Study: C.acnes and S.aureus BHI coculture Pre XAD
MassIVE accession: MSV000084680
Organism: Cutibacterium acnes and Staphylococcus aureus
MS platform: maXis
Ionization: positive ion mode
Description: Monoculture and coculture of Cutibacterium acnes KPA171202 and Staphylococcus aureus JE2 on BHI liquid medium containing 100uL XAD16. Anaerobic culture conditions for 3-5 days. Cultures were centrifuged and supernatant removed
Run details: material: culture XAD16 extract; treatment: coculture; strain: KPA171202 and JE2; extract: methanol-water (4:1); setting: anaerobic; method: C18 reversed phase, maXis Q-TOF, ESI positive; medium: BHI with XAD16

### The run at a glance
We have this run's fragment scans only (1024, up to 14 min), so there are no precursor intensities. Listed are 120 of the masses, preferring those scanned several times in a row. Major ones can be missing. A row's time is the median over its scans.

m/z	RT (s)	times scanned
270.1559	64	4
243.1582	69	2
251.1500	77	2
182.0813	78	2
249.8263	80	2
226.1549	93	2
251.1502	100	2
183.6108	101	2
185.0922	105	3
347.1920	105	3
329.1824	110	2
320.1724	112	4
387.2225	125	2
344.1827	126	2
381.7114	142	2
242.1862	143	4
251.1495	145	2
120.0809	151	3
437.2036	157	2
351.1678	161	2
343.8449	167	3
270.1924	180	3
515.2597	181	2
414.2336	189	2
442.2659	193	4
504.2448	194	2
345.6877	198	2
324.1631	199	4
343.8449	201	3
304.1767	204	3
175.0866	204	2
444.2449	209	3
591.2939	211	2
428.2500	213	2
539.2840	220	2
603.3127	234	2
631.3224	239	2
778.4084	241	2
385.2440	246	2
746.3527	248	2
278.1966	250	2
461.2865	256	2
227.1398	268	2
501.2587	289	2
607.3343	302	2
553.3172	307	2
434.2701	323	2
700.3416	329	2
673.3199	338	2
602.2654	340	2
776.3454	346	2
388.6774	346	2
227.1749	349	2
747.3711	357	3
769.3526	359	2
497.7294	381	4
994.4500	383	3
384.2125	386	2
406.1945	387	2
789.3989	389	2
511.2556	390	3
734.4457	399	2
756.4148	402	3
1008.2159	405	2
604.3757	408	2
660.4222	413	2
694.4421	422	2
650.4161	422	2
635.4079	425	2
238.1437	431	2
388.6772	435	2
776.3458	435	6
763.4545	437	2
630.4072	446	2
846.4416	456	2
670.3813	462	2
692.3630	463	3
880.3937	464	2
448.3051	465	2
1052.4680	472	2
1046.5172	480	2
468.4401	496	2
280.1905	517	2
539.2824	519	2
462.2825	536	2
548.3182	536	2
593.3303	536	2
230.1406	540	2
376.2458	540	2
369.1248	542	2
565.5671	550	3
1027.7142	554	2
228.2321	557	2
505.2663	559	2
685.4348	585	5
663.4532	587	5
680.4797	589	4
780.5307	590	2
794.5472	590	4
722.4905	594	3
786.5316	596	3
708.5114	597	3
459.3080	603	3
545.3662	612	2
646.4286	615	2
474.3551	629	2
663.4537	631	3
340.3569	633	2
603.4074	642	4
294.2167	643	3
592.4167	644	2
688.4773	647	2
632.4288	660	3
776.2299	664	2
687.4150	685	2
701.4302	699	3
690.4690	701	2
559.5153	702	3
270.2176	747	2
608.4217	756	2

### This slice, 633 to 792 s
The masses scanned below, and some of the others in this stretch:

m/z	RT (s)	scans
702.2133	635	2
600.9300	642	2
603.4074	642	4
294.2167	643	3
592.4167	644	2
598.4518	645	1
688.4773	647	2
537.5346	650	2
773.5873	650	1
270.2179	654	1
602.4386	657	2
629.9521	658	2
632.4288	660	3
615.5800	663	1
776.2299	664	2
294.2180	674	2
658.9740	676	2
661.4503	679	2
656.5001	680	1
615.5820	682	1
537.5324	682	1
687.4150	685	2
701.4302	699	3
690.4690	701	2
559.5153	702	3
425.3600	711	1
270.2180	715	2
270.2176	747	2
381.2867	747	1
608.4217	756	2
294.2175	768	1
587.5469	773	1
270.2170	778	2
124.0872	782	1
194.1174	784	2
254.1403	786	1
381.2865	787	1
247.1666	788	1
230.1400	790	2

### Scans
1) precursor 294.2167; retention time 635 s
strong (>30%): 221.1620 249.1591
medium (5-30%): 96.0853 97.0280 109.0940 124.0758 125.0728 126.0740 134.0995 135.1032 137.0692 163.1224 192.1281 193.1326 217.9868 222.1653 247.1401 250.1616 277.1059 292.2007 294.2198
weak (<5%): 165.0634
Tentative composition C16H28N3O2+. This scan alone may not settle the call.

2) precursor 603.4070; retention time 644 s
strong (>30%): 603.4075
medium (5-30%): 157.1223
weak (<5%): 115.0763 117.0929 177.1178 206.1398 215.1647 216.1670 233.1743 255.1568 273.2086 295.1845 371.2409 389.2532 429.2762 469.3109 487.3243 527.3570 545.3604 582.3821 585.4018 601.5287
Ion C30H60NaO10+, likely [M+Na]+ of C30H60O10; structure open. This scan alone may not settle the call. Estimated probability 0.79.
Annotated peaks: 603.4075 = C30H60NaO10+ (precursor); 487.3243 = C24H48NaO8+ (C6H12O2 lost); 389.2532 = C20H37O7+; 371.2409 = C18H36NaO6+; 255.1568 = C12H24NaO4+; 233.1743 = C12H25O4+; 215.1647 = C12H23O3+; 157.1223 = C9H17O2+; 115.0763 = C6H11O2+

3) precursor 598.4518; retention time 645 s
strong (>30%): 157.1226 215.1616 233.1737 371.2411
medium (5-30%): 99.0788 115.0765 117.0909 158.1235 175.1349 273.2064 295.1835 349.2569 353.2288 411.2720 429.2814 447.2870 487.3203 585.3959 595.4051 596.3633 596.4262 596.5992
Elutes with scan 2, and together they fit one molecule, C30H60O10, as [M+Na]+ there and [M+NH4]+ here. That would make the ion C30H64NO10+.

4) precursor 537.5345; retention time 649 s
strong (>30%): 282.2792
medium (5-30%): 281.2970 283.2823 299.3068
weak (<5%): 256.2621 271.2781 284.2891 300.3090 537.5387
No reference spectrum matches. Formula candidates: C34H69N2O2+ 0.29.

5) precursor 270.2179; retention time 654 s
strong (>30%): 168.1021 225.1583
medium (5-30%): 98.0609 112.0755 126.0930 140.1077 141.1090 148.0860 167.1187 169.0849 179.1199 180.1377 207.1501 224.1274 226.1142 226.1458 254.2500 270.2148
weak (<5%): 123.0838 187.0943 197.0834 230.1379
Composition C14H28N3O2+; not identified further. This scan alone may not settle the call.

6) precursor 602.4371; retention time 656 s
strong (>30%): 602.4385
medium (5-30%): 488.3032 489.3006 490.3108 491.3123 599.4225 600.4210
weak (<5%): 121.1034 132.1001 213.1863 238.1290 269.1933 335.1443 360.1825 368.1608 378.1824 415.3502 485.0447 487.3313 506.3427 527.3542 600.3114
Tentative composition C34H61NNaO6+. This scan alone may not settle the call.

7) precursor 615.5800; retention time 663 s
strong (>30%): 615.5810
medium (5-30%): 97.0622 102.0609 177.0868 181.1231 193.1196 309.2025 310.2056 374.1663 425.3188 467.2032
Composition C38H76N2NaO2+; not identified further. This ion alone may not settle the call.

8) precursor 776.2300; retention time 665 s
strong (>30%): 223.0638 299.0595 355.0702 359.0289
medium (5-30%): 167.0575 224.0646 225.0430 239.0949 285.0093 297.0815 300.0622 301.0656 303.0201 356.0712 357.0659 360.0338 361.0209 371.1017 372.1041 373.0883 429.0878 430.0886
Reads as siloxane background ion. Estimated probability 0.95.

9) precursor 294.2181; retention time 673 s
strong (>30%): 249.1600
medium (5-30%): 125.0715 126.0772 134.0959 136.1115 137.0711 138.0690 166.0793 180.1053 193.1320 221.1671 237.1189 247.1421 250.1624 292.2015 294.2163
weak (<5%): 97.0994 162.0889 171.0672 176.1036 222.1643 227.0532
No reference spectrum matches. Formula candidates: C16H28N3O2+ 0.14. Neutral losses: C2H7N to 249.1600. Low-mass fragments fit 137.0711 C7H9N2O+, 136.1115 C9H14N+, 134.0959 C9H12N+, 125.0715 C6H9N2O+.

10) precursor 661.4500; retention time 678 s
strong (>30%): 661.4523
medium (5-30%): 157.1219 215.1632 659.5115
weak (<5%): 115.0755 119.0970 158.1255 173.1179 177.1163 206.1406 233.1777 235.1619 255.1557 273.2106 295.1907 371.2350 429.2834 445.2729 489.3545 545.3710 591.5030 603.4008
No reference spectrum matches. No formula scored well. Low-mass fragments fit 173.1179 C9H17O3+, 157.1219 C9H17O2+, 115.0755 C6H11O2+.

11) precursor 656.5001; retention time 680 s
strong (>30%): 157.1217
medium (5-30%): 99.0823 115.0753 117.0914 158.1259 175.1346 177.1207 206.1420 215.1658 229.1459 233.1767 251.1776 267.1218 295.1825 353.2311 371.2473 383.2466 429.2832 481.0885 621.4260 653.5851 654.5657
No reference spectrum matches. No formula scored well. Low-mass fragments fit 117.0914 C6H13O2+, 115.0753 C6H11O2+.

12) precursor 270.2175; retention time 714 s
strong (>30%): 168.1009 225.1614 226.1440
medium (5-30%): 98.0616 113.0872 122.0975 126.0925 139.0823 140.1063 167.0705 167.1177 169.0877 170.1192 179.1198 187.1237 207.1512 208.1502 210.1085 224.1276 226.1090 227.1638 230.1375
Composition C14H28N3O2+; not identified further. This scan alone may not settle the call.

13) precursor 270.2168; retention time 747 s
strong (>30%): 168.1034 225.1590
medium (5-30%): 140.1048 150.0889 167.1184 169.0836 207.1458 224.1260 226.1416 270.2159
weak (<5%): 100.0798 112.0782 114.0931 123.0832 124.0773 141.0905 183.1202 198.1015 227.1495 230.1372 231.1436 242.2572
Tentative composition C14H28N3O2+. This scan alone may not settle the call.

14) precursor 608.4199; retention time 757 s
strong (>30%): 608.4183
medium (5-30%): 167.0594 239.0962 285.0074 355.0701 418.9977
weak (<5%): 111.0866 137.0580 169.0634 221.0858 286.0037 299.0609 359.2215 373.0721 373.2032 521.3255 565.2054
Reads as siloxane background ion. Estimated probability 0.95.

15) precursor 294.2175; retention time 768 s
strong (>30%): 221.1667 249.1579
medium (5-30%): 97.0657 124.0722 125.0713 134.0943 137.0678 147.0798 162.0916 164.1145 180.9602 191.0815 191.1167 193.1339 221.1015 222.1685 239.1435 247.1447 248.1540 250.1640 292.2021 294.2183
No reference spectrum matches. No formula scored well. Low-mass fragments fit 125.0713 C6H9N2O+.

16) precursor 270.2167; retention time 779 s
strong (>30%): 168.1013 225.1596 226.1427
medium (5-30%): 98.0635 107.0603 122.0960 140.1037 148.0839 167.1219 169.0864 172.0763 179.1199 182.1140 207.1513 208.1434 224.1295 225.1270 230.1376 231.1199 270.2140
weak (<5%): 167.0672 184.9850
Ion C14H28N3O2+, likely [M+H]+ of C14H27N3O2; structure open. This scan alone may not settle the call. Estimated probability 0.78.
Annotated peaks: 225.1596 = C12H21N2O2+ (C2H7N lost); 208.1434 = C11H18N3O+; 168.1013 = C9H14NO2+ (C5H14N2 lost); 122.0960 = C8H12N+ (C6H16N2O2 lost); 107.0603 = C6H7N2+

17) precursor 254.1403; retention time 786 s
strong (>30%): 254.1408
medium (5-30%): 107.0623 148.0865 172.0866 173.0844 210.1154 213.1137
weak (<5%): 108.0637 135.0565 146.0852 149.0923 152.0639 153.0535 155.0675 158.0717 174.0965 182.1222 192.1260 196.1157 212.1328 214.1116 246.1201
Composition C14H16N5+; not identified further. This scan alone may not settle the call.

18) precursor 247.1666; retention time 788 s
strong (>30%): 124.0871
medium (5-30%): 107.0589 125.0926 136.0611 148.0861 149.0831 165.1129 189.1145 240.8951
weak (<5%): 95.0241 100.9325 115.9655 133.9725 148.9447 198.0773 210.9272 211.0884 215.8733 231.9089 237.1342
Composition C12H19N6+; not identified further. This scan alone may not settle the call. Estimated probability 0.97.
Annotated peaks: 189.1145 = C10H13N4+ (C2H6N2 lost); 165.1129 = C8H13N4+ (C4H6N2 lost); 149.0831 = C7H9N4+ (C5H10N2 lost); 148.0861 = C8H10N3+ (C4H9N3 lost); 136.0611 = C5H6N5+ (C7H13N lost); 124.0871 = C6H10N3+ (C6H9N3 lost)

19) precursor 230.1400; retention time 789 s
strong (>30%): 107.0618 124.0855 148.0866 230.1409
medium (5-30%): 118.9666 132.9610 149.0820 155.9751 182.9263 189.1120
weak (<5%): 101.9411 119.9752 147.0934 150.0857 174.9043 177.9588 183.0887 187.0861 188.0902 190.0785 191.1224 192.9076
Composition C12H16N5+; not identified further. This scan alone may not settle the call.

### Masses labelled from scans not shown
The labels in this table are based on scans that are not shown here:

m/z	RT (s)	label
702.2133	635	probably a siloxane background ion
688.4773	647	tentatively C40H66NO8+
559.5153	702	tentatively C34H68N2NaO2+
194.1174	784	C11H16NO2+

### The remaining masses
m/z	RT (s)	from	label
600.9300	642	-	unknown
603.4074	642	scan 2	probably C30H60O10 [M+Na]+
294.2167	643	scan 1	tentatively C16H28N3O2+
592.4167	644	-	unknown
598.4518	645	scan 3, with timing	probably [M+NH4]+ of the molecule that gives 603.4074 (C30H60O10)
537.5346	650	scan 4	unknown
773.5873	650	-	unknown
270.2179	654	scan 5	probably C14H28N3O2+
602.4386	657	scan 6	tentatively C34H61NNaO6+
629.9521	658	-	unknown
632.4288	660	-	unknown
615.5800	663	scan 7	probably C38H76N2NaO2+
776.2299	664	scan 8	probably a siloxane background ion
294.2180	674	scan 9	unknown
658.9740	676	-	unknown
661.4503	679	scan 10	unknown
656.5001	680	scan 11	unknown
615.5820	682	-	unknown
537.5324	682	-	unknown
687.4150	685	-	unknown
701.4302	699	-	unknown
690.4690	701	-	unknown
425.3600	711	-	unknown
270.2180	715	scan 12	probably C14H28N3O2+
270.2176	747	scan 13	tentatively C14H28N3O2+
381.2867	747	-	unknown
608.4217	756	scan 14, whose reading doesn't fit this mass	unknown
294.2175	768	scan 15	unknown
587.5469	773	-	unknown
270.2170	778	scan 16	probably C14H27N3O2 [M+H]+
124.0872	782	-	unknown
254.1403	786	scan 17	probably C14H16N5+
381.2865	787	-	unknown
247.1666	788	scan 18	probably C12H19N6+
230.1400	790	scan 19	probably C12H16N5+

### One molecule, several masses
- At 642 s, 2 masses probably come from one molecule, C30H60O10: 603.4074 [M+Na]+ and 598.4518 [M+NH4]+.